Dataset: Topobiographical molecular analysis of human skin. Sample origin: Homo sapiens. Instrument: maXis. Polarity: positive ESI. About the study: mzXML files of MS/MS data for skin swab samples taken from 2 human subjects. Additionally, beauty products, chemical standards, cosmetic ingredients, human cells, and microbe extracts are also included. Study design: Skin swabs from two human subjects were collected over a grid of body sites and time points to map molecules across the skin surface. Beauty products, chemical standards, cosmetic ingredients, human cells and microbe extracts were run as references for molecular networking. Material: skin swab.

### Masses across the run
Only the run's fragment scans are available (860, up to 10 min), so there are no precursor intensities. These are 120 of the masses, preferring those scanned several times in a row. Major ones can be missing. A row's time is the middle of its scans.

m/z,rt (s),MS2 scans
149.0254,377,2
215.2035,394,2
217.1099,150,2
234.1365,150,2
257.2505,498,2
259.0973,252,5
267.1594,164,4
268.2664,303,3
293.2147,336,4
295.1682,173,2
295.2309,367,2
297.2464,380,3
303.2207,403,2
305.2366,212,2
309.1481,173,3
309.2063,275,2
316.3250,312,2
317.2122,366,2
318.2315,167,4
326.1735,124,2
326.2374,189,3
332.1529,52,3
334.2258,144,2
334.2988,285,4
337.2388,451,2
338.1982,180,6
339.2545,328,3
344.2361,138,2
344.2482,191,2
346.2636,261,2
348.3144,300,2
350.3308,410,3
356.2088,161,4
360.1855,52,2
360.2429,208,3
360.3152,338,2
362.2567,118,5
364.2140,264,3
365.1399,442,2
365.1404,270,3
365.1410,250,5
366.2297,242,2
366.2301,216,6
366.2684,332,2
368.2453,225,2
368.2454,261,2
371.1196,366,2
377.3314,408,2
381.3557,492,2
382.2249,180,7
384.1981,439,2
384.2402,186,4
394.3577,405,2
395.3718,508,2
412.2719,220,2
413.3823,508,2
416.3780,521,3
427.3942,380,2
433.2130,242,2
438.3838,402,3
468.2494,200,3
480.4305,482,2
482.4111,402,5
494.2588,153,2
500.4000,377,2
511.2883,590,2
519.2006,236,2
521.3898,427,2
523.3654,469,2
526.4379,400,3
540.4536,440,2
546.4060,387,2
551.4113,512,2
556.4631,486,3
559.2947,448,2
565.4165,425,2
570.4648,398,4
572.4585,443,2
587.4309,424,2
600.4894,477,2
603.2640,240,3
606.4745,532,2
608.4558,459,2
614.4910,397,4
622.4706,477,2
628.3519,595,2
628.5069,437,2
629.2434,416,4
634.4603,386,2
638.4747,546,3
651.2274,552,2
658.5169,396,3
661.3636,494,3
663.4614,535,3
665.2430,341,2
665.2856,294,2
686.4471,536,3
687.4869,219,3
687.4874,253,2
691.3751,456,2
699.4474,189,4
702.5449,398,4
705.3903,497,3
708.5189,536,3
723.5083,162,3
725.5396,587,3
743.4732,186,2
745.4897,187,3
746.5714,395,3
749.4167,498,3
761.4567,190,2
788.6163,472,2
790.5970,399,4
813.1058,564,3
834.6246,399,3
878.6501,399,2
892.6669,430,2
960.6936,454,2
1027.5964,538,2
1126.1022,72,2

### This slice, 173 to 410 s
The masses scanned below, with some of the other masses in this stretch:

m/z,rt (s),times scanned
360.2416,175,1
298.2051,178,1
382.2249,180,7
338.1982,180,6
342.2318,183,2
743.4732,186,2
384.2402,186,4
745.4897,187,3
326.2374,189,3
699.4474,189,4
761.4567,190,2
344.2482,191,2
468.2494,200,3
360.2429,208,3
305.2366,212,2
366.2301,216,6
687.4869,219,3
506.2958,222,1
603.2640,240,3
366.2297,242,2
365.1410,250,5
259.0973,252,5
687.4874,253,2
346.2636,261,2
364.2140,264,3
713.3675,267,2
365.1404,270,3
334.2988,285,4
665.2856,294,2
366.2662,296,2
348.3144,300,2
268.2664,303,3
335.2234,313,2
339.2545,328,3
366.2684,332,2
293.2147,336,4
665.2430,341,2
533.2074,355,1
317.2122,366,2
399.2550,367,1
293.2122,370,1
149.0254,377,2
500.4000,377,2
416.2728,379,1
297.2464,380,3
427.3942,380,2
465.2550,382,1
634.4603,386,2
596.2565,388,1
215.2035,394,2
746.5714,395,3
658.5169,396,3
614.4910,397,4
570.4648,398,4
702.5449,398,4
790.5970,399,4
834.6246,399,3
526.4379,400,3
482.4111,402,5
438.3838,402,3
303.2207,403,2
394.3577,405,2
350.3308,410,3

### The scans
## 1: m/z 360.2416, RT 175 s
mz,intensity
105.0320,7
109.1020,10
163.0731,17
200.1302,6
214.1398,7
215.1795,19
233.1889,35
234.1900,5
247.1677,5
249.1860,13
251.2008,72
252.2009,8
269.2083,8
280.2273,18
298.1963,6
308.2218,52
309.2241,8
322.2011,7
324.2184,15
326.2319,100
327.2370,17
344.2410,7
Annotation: Best ion formula, uncertain: C18H34NO6+.
Annotated peaks:
105.0320: C7H5O+
109.1020: C8H13+
163.0731: C10H11O2+
215.1795: C16H23+
233.1889: C16H25O+
247.1677: C16H23O2+
249.1860: C16H25O2+
251.2008: C16H27O2+
269.2083: C16H29O3+
280.2273: C17H30NO2+
298.1963: C16H28NO4+
324.2184: C18H30NO4+

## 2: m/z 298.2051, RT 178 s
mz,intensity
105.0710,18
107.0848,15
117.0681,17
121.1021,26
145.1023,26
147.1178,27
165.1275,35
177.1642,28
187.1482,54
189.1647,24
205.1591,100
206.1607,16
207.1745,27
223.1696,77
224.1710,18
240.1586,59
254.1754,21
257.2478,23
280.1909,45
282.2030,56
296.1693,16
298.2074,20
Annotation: Best ion formula, uncertain: C16H28NO4+.
Annotated peaks:
105.0710: C8H9+
107.0848: C8H11+
117.0681: C9H9+
121.1021: C9H13+
145.1023: C11H13+
147.1178: C11H15+
165.1275: C11H17O+
177.1642: C13H21+
187.1482: C14H19+
189.1647: C14H21+
205.1591: C14H21O+
207.1745: C14H23O+
223.1696: C14H23O2+
240.1586: C13H22NO3+
254.1754: C14H24NO3+
280.1909: C16H26NO3+

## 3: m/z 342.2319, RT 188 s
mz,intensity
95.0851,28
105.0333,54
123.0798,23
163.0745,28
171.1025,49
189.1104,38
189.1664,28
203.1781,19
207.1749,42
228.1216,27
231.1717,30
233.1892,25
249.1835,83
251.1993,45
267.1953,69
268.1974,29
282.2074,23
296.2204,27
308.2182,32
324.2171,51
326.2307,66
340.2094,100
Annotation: Best ion formula, uncertain: C18H32NO5+.
Annotated peaks:
95.0851: C7H11+
105.0333: C7H5O+
123.0798: C8H11O+
163.0745: C10H11O2+
189.1104: C9H17O4+
203.1781: C15H23+
207.1749: C14H23O+
228.1216: C11H18NO4+
231.1717: C16H23O+
233.1892: C16H25O+
249.1835: C16H25O2+
251.1993: C16H27O2+
267.1953: C16H27O3+
282.2074: C16H28NO3+
296.2204: C17H30NO3+
324.2171: C18H30NO4+

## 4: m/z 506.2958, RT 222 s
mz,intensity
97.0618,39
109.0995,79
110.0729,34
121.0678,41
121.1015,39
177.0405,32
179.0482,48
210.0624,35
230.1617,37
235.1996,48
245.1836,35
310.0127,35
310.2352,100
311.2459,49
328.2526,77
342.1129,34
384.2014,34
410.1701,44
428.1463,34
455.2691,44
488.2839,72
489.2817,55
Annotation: Best ion formula, uncertain: C24H44NO10+. This spectrum alone may not be enough to confirm it.
Annotated peaks:
109.0995: C8H13+
121.1015: C9H13+
179.0482: C13H7O+
310.2352: C18H32NO3+
488.2839: C24H42NO9+

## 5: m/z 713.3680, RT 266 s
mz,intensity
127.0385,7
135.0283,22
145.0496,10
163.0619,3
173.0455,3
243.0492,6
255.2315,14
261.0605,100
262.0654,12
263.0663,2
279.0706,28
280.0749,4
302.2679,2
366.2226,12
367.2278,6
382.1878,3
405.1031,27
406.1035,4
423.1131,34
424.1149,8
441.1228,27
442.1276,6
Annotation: Best ion formula, uncertain: C32H57O17+.
Annotated peaks:
127.0385: C6H7O3+
135.0283: C4H7O5+
145.0496: C6H9O4+
243.0492: C10H11O7+
255.2315: C16H31O2+
261.0605: C10H13O8+
279.0706: C10H15O9+
423.1131: C16H23O13+
441.1228: C16H25O14+

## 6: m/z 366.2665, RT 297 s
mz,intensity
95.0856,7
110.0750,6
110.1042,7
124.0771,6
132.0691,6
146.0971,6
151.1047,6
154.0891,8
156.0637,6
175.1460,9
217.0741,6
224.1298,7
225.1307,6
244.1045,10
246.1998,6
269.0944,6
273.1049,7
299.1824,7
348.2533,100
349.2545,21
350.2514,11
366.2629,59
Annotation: Best ion formula, uncertain: C21H36NO4+. A better scan would help confirm this.
Annotated peaks:
95.0856: C7H11+
146.0971: C10H12N+
156.0637: C7H10NO3+
175.1460: C13H19+
348.2533: C21H34NO3+
366.2629: C21H36NO4+ (precursor)

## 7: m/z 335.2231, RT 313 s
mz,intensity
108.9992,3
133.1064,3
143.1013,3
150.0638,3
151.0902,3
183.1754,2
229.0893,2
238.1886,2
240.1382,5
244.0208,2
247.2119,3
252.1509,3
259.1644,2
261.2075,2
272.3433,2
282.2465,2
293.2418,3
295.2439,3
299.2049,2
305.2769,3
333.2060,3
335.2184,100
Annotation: Best ion formula, uncertain: C20H31O4+. A better scan would help confirm this.

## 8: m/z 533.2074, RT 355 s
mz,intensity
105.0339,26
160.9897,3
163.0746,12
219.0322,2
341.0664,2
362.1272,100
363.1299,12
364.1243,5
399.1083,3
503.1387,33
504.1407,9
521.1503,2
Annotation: [M+H]+ of C26H25FN8O4; best candidate, uncertain: C#CCN(Cc1cc2c(=O)[nH]c(C)nc2cc1C)c1ccc(C(=O)NC(CCc2nn[nH]n2)C(=O)O)c(F)c1. A better scan would help confirm this.
Candidates for C26H25FN8O4 [M+H]+, with the chance of each:
C#CCN(Cc1cc2c(=O)[nH]c(C)nc2cc1C)c1ccc(C(=O)NC(CCc2nn[nH]n2)C(=O)O)c(F)c1 0.65
none of these 0.35

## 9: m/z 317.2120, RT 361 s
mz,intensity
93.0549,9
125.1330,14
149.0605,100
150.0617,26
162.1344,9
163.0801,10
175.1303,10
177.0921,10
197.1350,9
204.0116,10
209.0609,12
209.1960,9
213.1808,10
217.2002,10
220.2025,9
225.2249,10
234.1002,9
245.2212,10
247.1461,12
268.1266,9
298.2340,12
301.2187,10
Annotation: Best ion formula, uncertain: C20H29O3+. A better scan would help confirm this.
Annotated peaks:
93.0549: C3H9O3+
125.1330: C9H17+
149.0605: C9H9O2+
175.1303: C9H19O3+
177.0921: C11H13O2+
247.1461: C19H19+

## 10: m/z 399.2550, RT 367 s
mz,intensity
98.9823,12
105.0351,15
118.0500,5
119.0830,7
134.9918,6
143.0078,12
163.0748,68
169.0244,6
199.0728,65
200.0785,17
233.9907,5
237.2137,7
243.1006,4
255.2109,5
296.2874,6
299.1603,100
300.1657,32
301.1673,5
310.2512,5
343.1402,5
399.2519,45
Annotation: Likely formula C18H39O7P ([M+H]+, ion C18H40O7P+).
Candidates for C18H39O7P [M+H]+, with the chance of each:
Tri(butoxyethyl)phosphate, CCCCOCCOP(=O)(OCCOCCCC)OCCOCCCC 0.34
tris[1-(2-methylpropoxy)ethyl] phosphate, CC(C)COC(C)OP(=O)(OC(C)OCC(C)C)OC(C)OCC(C)C 0.06
tris(1-propoxypropyl) phosphate, CCCOC(CC)OP(=O)(OC(CC)OCCC)OC(CC)OCCC 0.06
none of these 0.54
Annotated peaks:
98.9823: H4O4P+
119.0830: C9H11+
143.0078: C2H8O5P+
163.0748: C10H11O2+
169.0244: C4H10O5P+
243.1006: C8H20O6P+
299.1603: C12H28O6P+
399.2519: C18H40O7P+ (precursor)

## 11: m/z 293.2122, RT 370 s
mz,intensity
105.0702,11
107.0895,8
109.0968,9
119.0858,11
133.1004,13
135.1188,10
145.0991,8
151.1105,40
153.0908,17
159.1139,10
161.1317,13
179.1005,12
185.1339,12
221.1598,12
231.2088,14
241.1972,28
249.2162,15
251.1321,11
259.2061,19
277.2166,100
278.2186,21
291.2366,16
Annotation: Best ion formula, uncertain: C18H29O3+.

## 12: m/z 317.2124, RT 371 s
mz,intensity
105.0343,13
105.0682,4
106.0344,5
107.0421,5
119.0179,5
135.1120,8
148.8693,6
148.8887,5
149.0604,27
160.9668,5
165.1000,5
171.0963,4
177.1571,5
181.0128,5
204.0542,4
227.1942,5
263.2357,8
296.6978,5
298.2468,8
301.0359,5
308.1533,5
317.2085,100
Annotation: Best ion formula, uncertain: C20H29O3+.

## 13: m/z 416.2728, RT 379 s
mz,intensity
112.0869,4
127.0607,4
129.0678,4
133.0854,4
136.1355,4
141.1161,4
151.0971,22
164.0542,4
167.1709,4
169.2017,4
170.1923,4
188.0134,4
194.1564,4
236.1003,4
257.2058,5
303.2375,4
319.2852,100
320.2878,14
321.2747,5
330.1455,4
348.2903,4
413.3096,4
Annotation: [M+NH4]+ of C18H38O7S; probably 2-[2-(2-dodecoxyethoxy)ethoxy]ethyl hydrogen sulfate, CCCCCCCCCCCCOCCOCCOCCOS(=O)(=O)O or a near isomer.
Annotated peaks:
133.0854: C6H13O3+
151.0971: C6H15O4+
164.0542: C5H10NO5+
319.2852: C18H39O4+

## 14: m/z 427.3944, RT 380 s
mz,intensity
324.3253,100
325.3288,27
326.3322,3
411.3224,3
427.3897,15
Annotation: Tentatively carboxymethyl-dimethyl-[3-(octadecanoylamino)propyl]azanium, CCCCCCCCCCCCCCCCCC(=O)NCCC[N+](C)(C)CC(=O)[O-] or a related isomer (C25H50N2O3, [M+H]+).
Annotated peaks:
324.3253: C21H42NO+
427.3897: C25H51N2O3+ (precursor)

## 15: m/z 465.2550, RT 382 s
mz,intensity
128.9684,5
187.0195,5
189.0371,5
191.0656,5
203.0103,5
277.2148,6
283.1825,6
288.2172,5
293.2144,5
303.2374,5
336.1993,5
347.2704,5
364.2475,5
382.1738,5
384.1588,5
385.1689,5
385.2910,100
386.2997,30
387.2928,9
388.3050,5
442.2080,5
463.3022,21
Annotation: Best ion formula, uncertain: C20H43NaO8P+. Another ion of the same compound would help confirm this.
Annotated peaks:
347.2704: C19H40O3P+
385.2910: C20H42NaO5+

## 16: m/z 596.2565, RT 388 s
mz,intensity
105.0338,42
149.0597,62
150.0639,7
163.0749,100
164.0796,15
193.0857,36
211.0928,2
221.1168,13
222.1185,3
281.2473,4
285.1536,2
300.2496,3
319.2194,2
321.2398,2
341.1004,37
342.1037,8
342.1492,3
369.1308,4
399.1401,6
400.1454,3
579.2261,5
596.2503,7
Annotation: Likely formula C32H34O10 ([M+NH4]+, ion C32H38NO10+).
Annotated peaks:
105.0338: C7H5O+
149.0597: C9H9O2+
163.0749: C10H11O2+
193.0857: C11H13O3+
221.1168: C13H17O3+
341.1004: C19H17O6+
369.1308: C21H21O6+
399.1401: C22H23O7+
579.2261: C32H35O10+
596.2503: C32H38NO10+ (precursor)

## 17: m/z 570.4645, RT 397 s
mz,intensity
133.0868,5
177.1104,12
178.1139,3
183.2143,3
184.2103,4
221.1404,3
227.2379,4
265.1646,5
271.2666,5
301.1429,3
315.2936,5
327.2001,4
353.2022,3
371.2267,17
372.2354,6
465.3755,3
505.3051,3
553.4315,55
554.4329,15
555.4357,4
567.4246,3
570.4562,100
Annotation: Best ion formula, uncertain: C29H64NO9+.
Candidates for C29H60O9 [M+NH4]+, with the chance of each:
CCCCCCCCCCCCCOCCOCCOCCOCCOCCOCCOCCOCCO 0.28
CC(C)CCCCCCCCCCOCCOCCOCCOCCOCCOCCOCCOCCO 0.04
none of these 0.68
Annotated peaks:
133.0868: C6H13O3+
177.1104: C8H17O4+
227.2379: C15H31O+
265.1646: C12H25O6+
327.2001: C14H31O8+
371.2267: C16H35O9+
465.3755: C25H53O7+
553.4315: C29H61O9+
570.4562: C29H64NO9+ (precursor)

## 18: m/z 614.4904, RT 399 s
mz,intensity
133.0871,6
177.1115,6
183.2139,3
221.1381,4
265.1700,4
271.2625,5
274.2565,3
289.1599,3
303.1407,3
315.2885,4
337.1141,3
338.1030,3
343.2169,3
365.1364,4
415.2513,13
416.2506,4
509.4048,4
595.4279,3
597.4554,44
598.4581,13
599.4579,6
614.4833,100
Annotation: Likely formula C31H64O10 ([M+NH4]+, ion C31H68NO10+). Likely class: Organooxygen compounds.
Annotated peaks:
177.1115: C8H17O4+
221.1381: C10H21O5+
271.2625: C17H35O2+
303.1407: C14H23O7+
315.2885: C19H39O3+
415.2513: C18H39O10+
416.2506: C17H38NO10+
509.4048: C27H57O8+
597.4554: C31H65O10+
614.4833: C31H68NO10+ (precursor)

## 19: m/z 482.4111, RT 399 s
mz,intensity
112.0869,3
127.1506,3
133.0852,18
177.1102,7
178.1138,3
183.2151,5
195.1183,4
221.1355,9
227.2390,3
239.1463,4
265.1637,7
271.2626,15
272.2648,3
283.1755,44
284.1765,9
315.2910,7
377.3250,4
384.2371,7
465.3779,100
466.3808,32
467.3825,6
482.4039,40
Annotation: Likely formula C25H52O7 ([M+NH4]+, ion C25H56NO7+). Likely class: Organooxygen compounds.
Candidates for C25H52O7 [M+NH4]+, with the chance of each:
CCCCCCCCCCCCCOCCOCCOCCOCCOCCOCCO 0.33
CC(C)CCCCCCCCCCOCCOCCOCCOCCOCCOCCO 0.15
none of these 0.52
Annotated peaks:
239.1463: C10H23O6+
265.1637: C12H25O6+
283.1755: C12H27O7+
465.3779: C25H53O7+
482.4039: C25H56NO7+ (precursor)

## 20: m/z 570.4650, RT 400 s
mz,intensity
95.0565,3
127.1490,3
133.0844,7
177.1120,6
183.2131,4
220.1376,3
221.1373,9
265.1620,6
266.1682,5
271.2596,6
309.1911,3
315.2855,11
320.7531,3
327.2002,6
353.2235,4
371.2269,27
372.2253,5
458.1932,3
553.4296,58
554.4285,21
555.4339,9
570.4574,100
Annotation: Best ion formula, uncertain: C29H64NO9+.
Annotated peaks:
127.1490: C9H19+
133.0844: C6H13O3+
177.1120: C8H17O4+
221.1373: C10H21O5+
265.1620: C12H25O6+
271.2596: C17H35O2+
309.1911: C14H29O7+
327.2002: C14H31O8+
371.2269: C16H35O9+
553.4296: C29H61O9+
554.4285: C28H60NO9+
570.4574: C29H64NO9+ (precursor)

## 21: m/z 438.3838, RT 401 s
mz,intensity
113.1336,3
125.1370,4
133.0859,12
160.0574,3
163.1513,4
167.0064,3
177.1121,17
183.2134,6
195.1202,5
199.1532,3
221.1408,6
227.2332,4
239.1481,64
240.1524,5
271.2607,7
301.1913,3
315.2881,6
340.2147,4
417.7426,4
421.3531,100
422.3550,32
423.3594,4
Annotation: Likely formula C23H48O6 ([M+NH4]+, ion C23H52NO6+). Likely class: Organooxygen compounds.
Candidates for C23H48O6 [M+NH4]+, with the chance of each:
2-[2-[2-[2-(2-tridecoxyethoxy)ethoxy]ethoxy]ethoxy]ethanol, CCCCCCCCCCCCCOCCOCCOCCOCCOCCO 0.14
CC(C)CCCCCCCCCCOCCOCCOCCOCCOCCO 0.04
none of these 0.82
Annotated peaks:
195.1202: C8H19O5+
239.1481: C10H23O6+
421.3531: C23H49O6+

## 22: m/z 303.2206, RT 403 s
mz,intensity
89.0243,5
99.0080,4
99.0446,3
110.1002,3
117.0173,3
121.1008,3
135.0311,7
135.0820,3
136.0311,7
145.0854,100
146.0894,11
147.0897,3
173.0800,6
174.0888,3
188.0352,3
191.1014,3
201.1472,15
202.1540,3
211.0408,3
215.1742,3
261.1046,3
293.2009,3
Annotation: Likely formula C16H30O5 ([M+H]+, ion C16H31O5+).
Candidates for C16H30O5 [M+H]+, with the chance of each:
dibutyl 2-butoxybutanedioate, CCCCOC(=O)CC(OCCCC)C(=O)OCCCC 0.31
bis(2-methylpropyl) 2-(2-methylpropoxy)butanedioate, CC(C)COC(=O)CC(OCC(C)C)C(=O)OCC(C)C 0.08
none of these 0.61
Annotated peaks:
89.0243: C3H5O3+
145.0854: C7H13O3+
173.0800: C8H13O4+
201.1472: C11H21O3+

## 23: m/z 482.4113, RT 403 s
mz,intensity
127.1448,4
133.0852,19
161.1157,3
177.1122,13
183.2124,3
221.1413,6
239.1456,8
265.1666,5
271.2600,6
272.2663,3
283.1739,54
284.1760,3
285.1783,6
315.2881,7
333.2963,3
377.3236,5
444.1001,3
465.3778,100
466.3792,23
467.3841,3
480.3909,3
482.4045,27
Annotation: Likely formula C25H52O7 ([M+NH4]+, ion C25H56NO7+). Likely class: Organooxygen compounds.
Candidates for C25H52O7 [M+NH4]+, with the chance of each:
CCCCCCCCCCCCCOCCOCCOCCOCCOCCOCCO 0.33
CC(C)CCCCCCCCCCOCCOCCOCCOCCOCCOCCO 0.15
none of these 0.52
Annotated peaks:
239.1456: C10H23O6+
283.1739: C12H27O7+
377.3236: C21H45O5+
465.3778: C25H53O7+
482.4045: C25H56NO7+ (precursor)

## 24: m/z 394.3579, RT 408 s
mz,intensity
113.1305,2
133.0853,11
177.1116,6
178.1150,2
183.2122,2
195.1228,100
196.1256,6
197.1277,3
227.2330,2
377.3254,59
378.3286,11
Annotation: Likely formula C21H44O5 ([M+NH4]+, ion C21H48NO5+).
Candidates for C21H44O5 [M+NH4]+, with the chance of each:
2-[2-[2-(2-tridecoxyethoxy)ethoxy]ethoxy]ethanol, CCCCCCCCCCCCCOCCOCCOCCOCCO 0.10
none of these 0.90
Annotated peaks:
195.1228: C8H19O5+
377.3254: C21H45O5+

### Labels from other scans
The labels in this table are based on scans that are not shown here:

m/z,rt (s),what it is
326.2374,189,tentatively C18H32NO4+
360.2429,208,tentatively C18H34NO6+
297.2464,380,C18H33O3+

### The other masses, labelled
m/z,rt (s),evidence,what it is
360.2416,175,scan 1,tentatively C18H34NO6+
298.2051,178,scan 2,tentatively C16H28NO4+
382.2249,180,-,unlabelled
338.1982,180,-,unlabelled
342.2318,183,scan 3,tentatively C18H32NO5+
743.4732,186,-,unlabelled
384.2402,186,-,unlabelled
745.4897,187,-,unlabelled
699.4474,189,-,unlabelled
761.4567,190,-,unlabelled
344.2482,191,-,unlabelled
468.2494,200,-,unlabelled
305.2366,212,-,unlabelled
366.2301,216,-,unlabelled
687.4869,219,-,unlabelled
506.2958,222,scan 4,tentatively C24H44NO10+
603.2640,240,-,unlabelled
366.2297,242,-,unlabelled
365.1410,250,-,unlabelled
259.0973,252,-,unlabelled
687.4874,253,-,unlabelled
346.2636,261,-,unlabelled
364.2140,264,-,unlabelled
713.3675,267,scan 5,tentatively C32H57O17+
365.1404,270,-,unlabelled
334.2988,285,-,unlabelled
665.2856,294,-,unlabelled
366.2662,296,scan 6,tentatively C21H36NO4+
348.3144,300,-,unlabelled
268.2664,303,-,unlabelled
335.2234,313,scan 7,tentatively C20H31O4+
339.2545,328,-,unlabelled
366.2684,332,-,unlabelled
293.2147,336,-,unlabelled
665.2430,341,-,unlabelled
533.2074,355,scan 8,"tentatively C#CCN(Cc1cc2c(=O)[nH]c(C)nc2cc1C)c1ccc(C(=O)NC(CCc2nn[nH]n2)C(=O)O)c(F)c1, C26H25FN8O4 [M+H]+"
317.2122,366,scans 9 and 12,tentatively C20H29O3+
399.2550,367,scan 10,probably C18H39O7P [M+H]+
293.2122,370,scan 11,tentatively C18H29O3+
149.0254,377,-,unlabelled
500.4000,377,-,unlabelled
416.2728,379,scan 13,"likely 2-[2-(2-dodecoxyethoxy)ethoxy]ethyl hydrogen sulfate or an isomer, C18H38O7S [M+NH4]+, usually a lab contaminant"
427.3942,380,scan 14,"tentatively carboxymethyl-dimethyl-[3-(octadecanoylamino)propyl]azanium or an isomer, C25H50N2O3 [M+H]+, usually a lab contaminant"
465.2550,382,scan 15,tentatively C20H43NaO8P+
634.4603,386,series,"probably a PEG-type polymer or detergent, one of a series 44.026 Da apart in neutral mass"
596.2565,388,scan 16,probably C32H34O10 [M+NH4]+
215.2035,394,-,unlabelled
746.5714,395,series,"probably a PEG-type polymer or detergent, one of a series 44.026 Da apart in neutral mass"
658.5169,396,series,"probably a PEG-type polymer or detergent, one of a series 44.026 Da apart in neutral mass"
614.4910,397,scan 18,"probably C31H64O10 [M+NH4]+, in a PEG-type series, so probably a contaminant"
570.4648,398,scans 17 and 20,"tentatively C29H64NO9+, in a PEG-type series, so probably a contaminant"
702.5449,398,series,"probably a PEG-type polymer or detergent, one of a series 44.026 Da apart in neutral mass"
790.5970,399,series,"probably a PEG-type polymer or detergent, one of a series 44.026 Da apart in neutral mass"
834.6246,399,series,"probably a PEG-type polymer or detergent, one of a series 44.026 Da apart in neutral mass"
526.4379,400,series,"probably a PEG-type polymer or detergent, one of a series 44.026 Da apart in neutral mass"
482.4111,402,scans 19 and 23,"probably C25H52O7 [M+NH4]+, in a PEG-type series, so probably a contaminant"
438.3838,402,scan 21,"probably C23H48O6 [M+NH4]+, in a PEG-type series, so probably a contaminant"
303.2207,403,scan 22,probably C16H30O5 [M+H]+
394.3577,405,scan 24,"probably C21H44O5 [M+NH4]+, in a PEG-type series, so probably a contaminant"
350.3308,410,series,"probably a PEG-type polymer or detergent, one of a series 44.026 Da apart in neutral mass"